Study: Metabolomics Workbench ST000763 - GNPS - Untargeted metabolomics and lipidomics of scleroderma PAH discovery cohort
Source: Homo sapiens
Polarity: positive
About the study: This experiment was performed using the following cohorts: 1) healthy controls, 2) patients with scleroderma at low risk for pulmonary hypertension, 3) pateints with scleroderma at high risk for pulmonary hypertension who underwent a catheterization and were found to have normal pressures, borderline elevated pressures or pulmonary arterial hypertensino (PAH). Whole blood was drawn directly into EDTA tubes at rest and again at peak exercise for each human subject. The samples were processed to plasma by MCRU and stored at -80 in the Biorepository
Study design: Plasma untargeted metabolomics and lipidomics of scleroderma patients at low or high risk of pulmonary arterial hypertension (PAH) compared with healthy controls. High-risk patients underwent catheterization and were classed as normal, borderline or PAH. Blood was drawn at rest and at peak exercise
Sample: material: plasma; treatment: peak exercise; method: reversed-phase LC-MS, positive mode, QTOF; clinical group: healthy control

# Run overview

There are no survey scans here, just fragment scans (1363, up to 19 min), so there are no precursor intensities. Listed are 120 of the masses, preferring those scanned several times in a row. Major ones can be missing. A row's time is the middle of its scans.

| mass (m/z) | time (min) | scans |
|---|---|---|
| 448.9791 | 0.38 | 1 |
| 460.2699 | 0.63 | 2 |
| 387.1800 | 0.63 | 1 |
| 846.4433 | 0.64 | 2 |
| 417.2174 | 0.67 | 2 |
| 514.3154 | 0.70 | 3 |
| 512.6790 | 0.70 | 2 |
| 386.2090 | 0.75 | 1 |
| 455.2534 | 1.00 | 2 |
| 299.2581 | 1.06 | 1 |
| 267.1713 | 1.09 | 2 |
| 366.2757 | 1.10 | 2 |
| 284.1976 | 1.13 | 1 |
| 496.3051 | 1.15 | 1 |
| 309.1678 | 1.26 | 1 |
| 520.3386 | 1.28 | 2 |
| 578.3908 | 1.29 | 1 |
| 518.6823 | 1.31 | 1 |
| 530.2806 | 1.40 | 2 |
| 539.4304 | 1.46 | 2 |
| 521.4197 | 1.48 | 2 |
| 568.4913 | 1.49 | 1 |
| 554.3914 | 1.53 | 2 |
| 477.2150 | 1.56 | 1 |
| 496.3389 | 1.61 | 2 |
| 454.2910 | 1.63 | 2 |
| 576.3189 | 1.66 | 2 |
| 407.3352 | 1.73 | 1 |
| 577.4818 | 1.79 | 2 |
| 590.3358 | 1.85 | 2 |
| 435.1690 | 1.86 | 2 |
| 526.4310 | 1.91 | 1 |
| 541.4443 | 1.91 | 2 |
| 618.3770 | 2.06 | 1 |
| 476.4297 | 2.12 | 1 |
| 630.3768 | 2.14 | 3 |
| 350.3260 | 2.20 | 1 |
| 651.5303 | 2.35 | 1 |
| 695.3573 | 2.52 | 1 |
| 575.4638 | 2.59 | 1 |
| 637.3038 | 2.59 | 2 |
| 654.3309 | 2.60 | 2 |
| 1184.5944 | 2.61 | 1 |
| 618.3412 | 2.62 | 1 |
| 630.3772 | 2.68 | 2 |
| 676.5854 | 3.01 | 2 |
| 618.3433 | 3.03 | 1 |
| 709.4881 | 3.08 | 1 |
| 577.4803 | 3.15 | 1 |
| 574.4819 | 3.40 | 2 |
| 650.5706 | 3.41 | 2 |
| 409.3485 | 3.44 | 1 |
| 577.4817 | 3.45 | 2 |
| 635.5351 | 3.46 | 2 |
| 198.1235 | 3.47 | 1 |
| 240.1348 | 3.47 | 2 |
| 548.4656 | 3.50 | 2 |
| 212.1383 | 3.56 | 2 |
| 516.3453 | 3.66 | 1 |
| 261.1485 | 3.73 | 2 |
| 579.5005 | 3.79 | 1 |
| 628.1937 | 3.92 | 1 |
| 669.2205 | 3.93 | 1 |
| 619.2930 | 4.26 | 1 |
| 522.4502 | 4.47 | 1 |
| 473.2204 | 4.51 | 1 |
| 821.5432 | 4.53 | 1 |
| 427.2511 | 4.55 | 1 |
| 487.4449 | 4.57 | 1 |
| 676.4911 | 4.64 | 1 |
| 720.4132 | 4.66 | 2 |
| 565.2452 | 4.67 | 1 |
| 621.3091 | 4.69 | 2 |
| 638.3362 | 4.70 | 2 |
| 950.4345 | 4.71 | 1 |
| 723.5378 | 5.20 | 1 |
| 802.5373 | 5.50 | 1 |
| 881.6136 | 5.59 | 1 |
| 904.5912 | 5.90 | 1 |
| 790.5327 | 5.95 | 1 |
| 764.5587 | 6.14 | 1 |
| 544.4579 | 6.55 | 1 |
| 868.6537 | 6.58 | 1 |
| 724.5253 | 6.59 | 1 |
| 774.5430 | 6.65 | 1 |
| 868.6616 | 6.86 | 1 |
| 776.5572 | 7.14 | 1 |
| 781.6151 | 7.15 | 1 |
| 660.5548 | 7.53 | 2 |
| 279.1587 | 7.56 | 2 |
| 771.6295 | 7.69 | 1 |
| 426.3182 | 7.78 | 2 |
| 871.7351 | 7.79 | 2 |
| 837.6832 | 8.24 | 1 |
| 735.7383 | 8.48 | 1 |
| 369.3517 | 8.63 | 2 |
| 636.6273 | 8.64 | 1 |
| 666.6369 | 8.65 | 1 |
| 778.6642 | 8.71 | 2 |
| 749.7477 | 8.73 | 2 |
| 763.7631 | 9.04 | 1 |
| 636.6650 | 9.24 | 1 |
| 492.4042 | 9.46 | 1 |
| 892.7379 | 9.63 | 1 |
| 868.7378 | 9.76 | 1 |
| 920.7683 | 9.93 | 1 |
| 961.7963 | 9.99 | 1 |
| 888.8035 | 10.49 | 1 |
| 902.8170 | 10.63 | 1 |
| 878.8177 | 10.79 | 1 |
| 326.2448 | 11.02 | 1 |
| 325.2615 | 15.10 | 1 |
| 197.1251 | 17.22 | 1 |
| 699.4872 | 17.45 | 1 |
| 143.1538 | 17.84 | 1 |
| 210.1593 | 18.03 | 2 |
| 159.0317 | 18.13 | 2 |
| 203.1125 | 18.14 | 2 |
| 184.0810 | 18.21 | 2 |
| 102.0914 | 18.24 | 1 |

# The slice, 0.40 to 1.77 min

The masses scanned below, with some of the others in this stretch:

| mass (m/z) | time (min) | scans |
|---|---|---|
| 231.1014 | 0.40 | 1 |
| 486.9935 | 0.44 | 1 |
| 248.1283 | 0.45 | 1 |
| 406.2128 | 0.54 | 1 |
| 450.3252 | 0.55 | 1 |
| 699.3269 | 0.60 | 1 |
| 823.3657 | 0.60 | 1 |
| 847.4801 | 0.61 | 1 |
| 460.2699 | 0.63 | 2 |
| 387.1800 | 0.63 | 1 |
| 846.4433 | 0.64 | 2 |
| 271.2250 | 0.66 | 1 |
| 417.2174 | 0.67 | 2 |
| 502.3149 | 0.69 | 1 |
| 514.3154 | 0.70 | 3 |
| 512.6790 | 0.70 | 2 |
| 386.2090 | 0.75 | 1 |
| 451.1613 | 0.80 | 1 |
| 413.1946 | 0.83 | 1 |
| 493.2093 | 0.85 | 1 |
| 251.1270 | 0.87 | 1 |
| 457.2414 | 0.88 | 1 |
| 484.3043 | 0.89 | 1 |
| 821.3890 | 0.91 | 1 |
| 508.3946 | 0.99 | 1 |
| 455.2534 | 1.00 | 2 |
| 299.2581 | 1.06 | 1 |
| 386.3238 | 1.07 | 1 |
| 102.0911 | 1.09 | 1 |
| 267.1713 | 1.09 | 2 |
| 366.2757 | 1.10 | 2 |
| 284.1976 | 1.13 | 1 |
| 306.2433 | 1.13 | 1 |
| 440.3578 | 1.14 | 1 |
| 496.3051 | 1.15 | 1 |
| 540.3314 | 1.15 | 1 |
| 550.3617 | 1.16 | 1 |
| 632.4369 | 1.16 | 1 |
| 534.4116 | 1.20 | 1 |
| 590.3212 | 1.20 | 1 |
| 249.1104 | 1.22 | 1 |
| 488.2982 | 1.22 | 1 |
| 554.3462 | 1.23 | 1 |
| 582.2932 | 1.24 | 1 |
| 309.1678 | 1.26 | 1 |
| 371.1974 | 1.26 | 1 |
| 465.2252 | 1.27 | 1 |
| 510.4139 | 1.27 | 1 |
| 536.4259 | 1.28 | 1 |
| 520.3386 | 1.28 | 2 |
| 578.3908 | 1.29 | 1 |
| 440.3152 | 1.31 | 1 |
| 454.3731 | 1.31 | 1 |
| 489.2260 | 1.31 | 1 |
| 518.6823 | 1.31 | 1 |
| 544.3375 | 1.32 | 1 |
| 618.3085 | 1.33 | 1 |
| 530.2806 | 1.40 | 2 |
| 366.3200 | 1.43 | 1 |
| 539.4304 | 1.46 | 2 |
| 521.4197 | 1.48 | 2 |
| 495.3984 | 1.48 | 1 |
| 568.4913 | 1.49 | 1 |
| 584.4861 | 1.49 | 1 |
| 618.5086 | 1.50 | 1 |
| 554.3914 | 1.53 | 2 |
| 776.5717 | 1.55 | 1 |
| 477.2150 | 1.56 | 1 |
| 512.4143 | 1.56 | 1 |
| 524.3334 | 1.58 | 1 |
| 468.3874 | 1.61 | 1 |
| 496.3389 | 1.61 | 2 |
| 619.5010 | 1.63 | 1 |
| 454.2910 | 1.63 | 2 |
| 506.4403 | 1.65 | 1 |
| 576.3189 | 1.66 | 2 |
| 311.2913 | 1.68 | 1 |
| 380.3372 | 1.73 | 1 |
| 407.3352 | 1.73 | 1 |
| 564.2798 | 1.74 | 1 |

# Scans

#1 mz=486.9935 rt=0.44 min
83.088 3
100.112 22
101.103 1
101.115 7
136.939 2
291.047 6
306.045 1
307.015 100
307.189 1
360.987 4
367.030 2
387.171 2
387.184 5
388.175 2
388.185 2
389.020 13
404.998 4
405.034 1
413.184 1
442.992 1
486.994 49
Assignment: Neutral losses: H3PO4 to 389.020. Small ions: 100.112 C6H14N+. Formula: undetermined. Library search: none.

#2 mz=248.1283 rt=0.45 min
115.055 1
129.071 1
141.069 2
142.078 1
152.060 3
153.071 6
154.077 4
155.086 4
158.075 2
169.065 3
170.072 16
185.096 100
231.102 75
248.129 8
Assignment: Ion formula C14H18NO3+; adduct and structure open. Class: Naphthalenes.
Assigned peaks:
- 153.071 C12H9+
- 155.086 C12H11+
- 170.072 C12H10O+•
- 185.096 C13H13O+
- 231.102 C14H15O3+
- 248.129 precursor

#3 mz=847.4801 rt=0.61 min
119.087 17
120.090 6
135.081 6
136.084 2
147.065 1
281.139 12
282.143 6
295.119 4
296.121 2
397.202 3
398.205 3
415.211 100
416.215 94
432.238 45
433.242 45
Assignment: Small ions: 135.081 C9H11O+, 119.087 C9H11+. Formula: undetermined. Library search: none.

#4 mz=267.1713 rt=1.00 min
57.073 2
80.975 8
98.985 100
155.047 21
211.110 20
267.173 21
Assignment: Tributyl phosphate, CCCCOP(=O)(OCCCC)OCCCC; C12H27O4P, [M+H]+. No standard was run. Class: Organic phosphoric acids and derivatives.
Structure candidates for C12H27O4P [M+H]+, most likely first:
- Tributyl phosphate, CCCCOP(=O)(OCCCC)OCCCC, p=92%
- something else, p=8%
Assigned peaks:
- 98.985 H4O4P+
- 155.047 C4H12O4P+
- 211.110 C8H20O4P+ (*OP(=O)(OCCCC)OCCCC)
- 267.173 precursor

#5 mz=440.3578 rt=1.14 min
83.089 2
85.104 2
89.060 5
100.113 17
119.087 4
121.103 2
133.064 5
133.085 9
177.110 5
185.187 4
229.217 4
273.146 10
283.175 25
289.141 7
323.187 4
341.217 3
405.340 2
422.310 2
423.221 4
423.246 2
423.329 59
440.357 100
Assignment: Ion formula C22H50NO7+; adduct and structure open. Class: Organooxygen compounds.
Assigned peaks:
- 89.060 C4H9O2+
- 133.064 C9H9O+
- 133.085 C6H13O3+
- 229.217 C14H29O2+
- 283.175 C12H27O7+
- 423.329 C22H47O7+
- 440.357 precursor

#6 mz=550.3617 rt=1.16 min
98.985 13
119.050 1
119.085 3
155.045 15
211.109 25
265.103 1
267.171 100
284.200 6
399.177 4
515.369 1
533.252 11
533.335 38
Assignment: Appears at about the same time as scan 4, and the two masses fit one molecule, C12H27O4P, as [M+H]+ there and [2M+NH4]+ here. That would make the ion C24H58NO8P2+.
Assigned peaks:
- 98.985 H4O4P+
- 211.109 C8H20O4P+
- 267.171 C12H28O4P+
- 533.335 C24H55O8P2+

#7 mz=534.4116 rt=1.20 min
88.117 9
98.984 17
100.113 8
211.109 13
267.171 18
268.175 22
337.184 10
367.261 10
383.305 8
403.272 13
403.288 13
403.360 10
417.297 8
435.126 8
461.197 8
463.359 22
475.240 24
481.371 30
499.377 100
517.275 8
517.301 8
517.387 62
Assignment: Ion formula probably C32H56NO5+. This scan alone may not settle the call.
Assigned peaks:
- 100.113 C6H14N+
- 403.272 C24H37NO4+•
- 403.360 C27H47O2+
- 463.359 C32H47O2+
- 481.371 C32H49O3+
- 499.377 C32H51O4+
- 517.387 C32H53O5+

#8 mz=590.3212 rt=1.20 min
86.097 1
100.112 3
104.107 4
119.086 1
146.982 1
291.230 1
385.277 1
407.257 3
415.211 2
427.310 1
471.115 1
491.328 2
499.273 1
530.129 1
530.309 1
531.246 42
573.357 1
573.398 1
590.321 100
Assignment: Probably LPC 22:6, C30H50NO7P, as [M+Na]+.
Assigned peaks:
- 100.112 C6H14N+
- 104.107 C5H14NO+
- 531.246 C27H41NaO7P+
- 590.321 precursor

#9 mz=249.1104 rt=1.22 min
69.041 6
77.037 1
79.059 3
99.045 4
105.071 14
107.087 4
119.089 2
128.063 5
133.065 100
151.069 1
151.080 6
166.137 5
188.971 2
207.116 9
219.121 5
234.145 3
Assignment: Ion formula probably C14H17O4+. This scan alone may not settle the call.
Assigned peaks:
- 99.045 C5H7O2+
- 105.071 C8H9+
- 133.065 C9H9O+

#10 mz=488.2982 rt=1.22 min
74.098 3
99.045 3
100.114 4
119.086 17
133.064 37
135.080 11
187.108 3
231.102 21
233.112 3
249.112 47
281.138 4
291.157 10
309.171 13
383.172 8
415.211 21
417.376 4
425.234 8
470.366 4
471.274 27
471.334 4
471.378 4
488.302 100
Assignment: Ion formula probably C28H42NO6+.
Assigned peaks:
- 99.045 C5H7O2+
- 119.086 C9H11+
- 133.064 C9H9O+
- 135.080 C9H11O+
- 231.102 C14H15O3+
- 249.112 C14H17O4+
- 281.138 C15H21O5+
- 291.157 C17H23O4+
- 309.171 C17H25O5+
- 415.211 C24H31O6+
- 425.234 C26H33O5+
- 471.274 C28H39O6+
- 488.302 precursor

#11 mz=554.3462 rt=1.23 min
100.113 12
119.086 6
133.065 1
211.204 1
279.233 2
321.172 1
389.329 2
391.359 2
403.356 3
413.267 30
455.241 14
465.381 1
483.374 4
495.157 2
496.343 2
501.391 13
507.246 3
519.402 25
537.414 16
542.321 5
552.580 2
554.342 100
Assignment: Small ions: 119.086 C9H11+, 100.113 C6H14N+. Formula: undetermined. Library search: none.

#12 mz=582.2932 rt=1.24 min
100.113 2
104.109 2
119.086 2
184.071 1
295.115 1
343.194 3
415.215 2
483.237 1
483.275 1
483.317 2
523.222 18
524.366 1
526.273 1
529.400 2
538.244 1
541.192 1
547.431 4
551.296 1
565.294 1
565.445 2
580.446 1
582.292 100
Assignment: Neutral losses: C3H9N to 523.222. Small ions: 119.086 C9H11+, 100.113 C6H14N+. Formula: undetermined. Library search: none.

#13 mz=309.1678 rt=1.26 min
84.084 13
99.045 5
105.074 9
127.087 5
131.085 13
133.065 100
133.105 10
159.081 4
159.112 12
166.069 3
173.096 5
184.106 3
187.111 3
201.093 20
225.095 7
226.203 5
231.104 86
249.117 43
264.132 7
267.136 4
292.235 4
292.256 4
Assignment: Ion formula probably C17H25O5+. This scan alone may not settle the call.

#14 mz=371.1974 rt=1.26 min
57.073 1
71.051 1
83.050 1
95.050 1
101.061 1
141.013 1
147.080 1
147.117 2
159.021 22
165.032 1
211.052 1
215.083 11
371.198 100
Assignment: Likely metal adduct ion.

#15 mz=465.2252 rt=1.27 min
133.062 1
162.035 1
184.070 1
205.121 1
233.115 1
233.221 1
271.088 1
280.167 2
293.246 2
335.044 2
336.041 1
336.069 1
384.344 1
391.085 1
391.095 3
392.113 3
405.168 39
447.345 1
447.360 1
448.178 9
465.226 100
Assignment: Ion formula probably C26H34NaO6+. This scan alone may not settle the call.
Assigned peaks:
- 405.168 C23H26NaO5+
- 465.226 precursor

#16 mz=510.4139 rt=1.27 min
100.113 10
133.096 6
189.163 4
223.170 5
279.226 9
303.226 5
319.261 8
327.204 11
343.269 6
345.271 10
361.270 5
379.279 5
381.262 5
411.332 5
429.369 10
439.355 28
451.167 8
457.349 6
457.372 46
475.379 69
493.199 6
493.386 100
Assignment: Ion formula probably C30H56NO5+. This scan alone may not settle the call.
Structure candidates for C30H52O5 [M+NH4]+, most likely first:
- CC(CCC(O)C(C)(C)O)C1CCC2(C)C3=C(CC(O)C12C)C1(C)CC(O)C(O)C(C)(C)C1CC3, p=15%
- something else, p=85%
Assigned peaks:
- 100.113 C6H14N+
- 189.163 C14H21+
- 223.170 C14H23O2+
- 327.204 C17H29NO5+•
- 381.262 C22H37O5+
- 439.355 C30H47O2+
- 475.379 C30H51O4+
- 493.386 C30H53O5+

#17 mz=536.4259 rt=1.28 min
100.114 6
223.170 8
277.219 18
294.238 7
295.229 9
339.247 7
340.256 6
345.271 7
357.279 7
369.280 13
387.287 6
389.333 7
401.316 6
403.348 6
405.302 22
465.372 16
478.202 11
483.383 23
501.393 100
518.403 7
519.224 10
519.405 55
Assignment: Ion C32H58NO5+, likely [M+NH4]+ of C32H54O5; structure open.
Assigned peaks:
- 223.170 C14H23O2+
- 277.219 C18H29O2+
- 295.229 C18H31O3+
- 405.302 C25H41O4+
- 465.372 C32H49O2+
- 483.383 C32H51O3+
- 501.393 C32H53O4+
- 519.405 C32H55O5+

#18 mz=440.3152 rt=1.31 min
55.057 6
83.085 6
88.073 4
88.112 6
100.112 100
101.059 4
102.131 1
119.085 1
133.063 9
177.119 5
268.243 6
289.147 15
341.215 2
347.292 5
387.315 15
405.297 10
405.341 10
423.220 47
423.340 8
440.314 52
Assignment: Ion formula probably C28H42NO3+.
Structure candidates for C28H41NO3 [M+H]+, most likely first:
- CCCCCc1cc2c(c(O)c1C(=O)NC1CCCCC1)C1C=C(C)CCC1C(C)(C)O2, p=14%
- CCCCCc1cc2c(c(O)c1C(=O)N1CCCCCC1)C1C=C(C)CCC1C(C)(C)O2, p=10%
- CCCCCc1cc2c(c(O)c1C(=O)NC1CCCCC1)C=CC(C)(CCC=C(C)C)O2, p=5%
- something else, p=71%
Assigned peaks:
- 83.085 C6H11+
- 88.112 C5H14N+
- 100.112 C6H14N+
- 387.315 C25H41NO2+•
- 440.314 precursor

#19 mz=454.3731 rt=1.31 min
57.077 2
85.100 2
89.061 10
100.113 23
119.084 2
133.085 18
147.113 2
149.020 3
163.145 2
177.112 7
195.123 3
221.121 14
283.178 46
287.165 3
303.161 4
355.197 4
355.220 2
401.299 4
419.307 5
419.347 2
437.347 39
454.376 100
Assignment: Ion formula probably C23H52NO7+.
Assigned peaks:
- 89.061 C4H9O2+
- 133.085 C6H13O3+
- 177.112 C8H17O4+
- 195.123 C8H19O5+
- 437.347 C23H49O7+
- 454.376 precursor

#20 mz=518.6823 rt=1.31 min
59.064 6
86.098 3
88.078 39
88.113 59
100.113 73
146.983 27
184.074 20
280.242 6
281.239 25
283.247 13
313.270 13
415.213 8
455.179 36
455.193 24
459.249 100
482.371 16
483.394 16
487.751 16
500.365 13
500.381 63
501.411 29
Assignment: Small ions: 100.113 C6H14N+, 88.113 C5H14N+. Formula: undetermined. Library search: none.

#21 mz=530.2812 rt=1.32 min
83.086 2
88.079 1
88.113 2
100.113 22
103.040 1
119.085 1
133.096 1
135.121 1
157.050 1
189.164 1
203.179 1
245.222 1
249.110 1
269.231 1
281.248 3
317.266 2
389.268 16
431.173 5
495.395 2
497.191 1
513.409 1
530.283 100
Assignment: Small ions: 103.040 C4H7O3+, 100.113 C6H14N+, 88.113 C5H14N+, 83.086 C6H11+. Formula: undetermined. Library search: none.

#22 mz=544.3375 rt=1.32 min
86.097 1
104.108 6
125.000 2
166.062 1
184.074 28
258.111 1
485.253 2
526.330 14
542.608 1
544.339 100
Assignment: Lipid: LPC 20:4 (C28H50NO7P, [M+H]+). Double-bond position and branching are not determined.
Assigned peaks:
- 104.108 C5H14NO+
- 125.000 C2H6O4P+
- 184.074 C5H15NO4P+
- 526.330 C28H49NO6P+
- 544.339 precursor

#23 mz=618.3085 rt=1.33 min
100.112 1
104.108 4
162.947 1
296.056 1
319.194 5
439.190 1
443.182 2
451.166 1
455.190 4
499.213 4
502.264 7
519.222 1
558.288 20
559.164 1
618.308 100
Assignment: Neutral losses: C2H4O2 to 558.288. Small ions: 104.108 C5H14NO+. Often a marker: 104.108 (choline); isomers are possible. Formula: undetermined. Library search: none.

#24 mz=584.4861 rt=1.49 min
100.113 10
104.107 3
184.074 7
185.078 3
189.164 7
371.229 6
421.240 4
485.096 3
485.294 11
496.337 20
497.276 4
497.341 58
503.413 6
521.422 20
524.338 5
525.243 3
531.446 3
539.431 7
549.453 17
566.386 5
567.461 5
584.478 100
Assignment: Neutral losses: C2H7N to 539.431. Small ions: 104.107 C5H14NO+, 100.113 C6H14N+. Formula: undetermined. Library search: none.

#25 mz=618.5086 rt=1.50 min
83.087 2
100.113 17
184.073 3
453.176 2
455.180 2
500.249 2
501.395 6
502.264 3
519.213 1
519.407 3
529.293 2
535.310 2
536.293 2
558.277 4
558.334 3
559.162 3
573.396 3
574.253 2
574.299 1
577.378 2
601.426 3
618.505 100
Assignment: Ion formula probably C38H68NO5+.

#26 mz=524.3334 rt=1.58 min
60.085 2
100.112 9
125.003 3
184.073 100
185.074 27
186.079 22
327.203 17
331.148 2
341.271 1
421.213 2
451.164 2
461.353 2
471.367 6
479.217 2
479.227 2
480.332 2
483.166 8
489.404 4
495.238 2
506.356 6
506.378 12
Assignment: Ion C25H51NO8P+, likely [M+H]+ of C25H50NO8P; structure open. Class: Glycerophospholipids.
Assigned peaks:
- 100.112 C6H14N+
- 184.073 C5H15NO4P+

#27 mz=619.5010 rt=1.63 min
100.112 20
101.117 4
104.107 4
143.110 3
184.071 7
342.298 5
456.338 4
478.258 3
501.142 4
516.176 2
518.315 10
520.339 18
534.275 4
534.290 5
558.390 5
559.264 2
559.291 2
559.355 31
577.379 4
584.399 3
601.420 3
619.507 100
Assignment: Small ions: 104.107 C5H14NO+, 100.112 C6H14N+. Formula: undetermined. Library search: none.

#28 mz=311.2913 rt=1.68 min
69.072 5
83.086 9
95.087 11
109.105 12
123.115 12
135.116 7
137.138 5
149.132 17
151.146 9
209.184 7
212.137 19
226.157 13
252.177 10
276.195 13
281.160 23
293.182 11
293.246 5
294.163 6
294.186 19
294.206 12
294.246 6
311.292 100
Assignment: Small ions: 83.086 C6H11+. Formula: undetermined. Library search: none.

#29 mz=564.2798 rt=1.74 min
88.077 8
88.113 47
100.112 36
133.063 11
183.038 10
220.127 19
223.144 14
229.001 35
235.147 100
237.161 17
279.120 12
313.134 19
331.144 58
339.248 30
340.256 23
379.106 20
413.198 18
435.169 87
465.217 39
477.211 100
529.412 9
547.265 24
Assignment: Small ions: 100.112 C6H14N+, 88.113 C5H14N+. Formula: undetermined. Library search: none.

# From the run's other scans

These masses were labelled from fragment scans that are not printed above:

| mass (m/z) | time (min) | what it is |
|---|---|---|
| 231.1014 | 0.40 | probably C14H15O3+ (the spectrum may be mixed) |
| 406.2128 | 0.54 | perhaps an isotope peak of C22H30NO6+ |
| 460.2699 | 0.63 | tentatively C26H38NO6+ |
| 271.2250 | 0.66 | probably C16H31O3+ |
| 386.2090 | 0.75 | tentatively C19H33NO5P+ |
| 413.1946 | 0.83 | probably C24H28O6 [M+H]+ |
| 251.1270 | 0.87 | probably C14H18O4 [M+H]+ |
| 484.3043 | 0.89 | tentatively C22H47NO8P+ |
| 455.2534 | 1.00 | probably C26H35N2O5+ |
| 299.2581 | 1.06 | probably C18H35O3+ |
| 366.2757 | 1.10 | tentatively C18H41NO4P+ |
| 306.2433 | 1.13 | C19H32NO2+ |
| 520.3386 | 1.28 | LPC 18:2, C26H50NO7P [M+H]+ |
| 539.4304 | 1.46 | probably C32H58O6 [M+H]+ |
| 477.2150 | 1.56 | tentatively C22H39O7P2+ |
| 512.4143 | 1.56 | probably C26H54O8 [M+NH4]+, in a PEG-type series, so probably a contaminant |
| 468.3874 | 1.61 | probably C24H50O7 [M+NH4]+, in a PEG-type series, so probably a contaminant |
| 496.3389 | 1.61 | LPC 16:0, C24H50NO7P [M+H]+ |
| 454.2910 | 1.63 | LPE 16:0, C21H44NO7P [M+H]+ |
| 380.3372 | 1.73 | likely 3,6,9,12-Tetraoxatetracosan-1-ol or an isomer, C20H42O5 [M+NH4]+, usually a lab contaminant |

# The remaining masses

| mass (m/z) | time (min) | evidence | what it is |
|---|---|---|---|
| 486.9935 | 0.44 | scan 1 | unlabelled |
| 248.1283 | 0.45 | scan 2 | C14H18NO3+ |
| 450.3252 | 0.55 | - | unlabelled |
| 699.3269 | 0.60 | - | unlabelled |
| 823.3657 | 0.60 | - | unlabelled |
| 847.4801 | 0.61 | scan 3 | unlabelled |
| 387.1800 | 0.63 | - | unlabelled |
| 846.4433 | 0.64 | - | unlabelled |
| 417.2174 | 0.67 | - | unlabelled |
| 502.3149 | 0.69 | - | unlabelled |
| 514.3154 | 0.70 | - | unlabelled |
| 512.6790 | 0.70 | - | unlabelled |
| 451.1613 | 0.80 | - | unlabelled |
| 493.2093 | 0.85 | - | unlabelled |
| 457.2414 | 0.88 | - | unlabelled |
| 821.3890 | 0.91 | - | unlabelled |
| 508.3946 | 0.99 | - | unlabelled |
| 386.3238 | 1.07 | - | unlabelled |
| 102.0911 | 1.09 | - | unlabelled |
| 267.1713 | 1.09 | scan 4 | Tributyl phosphate, C12H27O4P [M+H]+, usually a lab contaminant |
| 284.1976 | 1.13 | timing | probably [M+NH4]+ of the molecule that gives 267.1713 (Tributyl phosphate), usually a lab contaminant |
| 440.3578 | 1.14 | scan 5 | C22H50NO7+ |
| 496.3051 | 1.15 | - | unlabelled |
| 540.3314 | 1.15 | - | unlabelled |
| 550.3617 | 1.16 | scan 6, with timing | probably [2M+NH4]+ of the molecule that gives 267.1713 (Tributyl phosphate), usually a lab contaminant |
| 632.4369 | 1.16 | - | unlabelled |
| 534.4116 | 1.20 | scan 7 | tentatively C32H56NO5+ |
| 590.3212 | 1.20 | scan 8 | likely LPC 22:6, C30H50NO7P [M+Na]+ |
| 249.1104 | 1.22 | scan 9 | tentatively C14H17O4+ |
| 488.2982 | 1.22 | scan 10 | tentatively C28H42NO6+ |
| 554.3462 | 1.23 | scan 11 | unlabelled |
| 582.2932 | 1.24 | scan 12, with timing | probably [M+K]+ of the molecule that gives 544.3375 (LPC 20:4) |
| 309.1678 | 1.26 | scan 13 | tentatively C17H25O5+ |
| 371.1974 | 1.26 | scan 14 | probably a metal adduct ion |
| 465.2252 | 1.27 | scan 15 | tentatively C26H34NaO6+ |
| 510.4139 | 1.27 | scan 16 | tentatively C30H56NO5+ |
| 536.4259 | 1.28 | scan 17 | probably C32H54O5 [M+NH4]+ |
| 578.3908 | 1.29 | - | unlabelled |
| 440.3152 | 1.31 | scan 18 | tentatively C28H42NO3+ |
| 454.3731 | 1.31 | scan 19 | tentatively C23H52NO7+ |
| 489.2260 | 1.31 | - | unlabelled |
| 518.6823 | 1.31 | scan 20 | unlabelled |
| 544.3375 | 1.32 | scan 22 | LPC 20:4, C28H50NO7P [M+H]+ |
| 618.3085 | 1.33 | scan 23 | unlabelled |
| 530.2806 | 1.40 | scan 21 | unlabelled |
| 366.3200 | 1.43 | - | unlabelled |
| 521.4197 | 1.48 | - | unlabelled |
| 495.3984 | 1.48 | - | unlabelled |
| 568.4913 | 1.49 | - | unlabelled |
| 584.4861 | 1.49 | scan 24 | unlabelled |
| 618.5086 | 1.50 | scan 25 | tentatively C38H68NO5+ |
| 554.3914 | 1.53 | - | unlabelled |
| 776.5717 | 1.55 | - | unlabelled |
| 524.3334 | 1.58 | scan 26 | probably C25H50NO8P [M+H]+ |
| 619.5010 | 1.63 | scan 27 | unlabelled |
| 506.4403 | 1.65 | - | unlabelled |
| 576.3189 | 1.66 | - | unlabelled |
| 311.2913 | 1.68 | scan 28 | unlabelled |
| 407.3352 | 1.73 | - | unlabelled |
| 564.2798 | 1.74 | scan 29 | unlabelled |

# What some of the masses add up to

- At 1.09 min, 3 masses probably come from one molecule, Tributyl phosphate (C12H27O4P), usually a lab contaminant: 267.1713 [M+H]+, 284.1976 [M+NH4]+ and 550.3617 [2M+NH4]+.
- At 1.32 min, 2 masses probably come from one molecule, LPC 20:4 (C28H50NO7P): 544.3375 [M+H]+ and 582.2932 [M+K]+.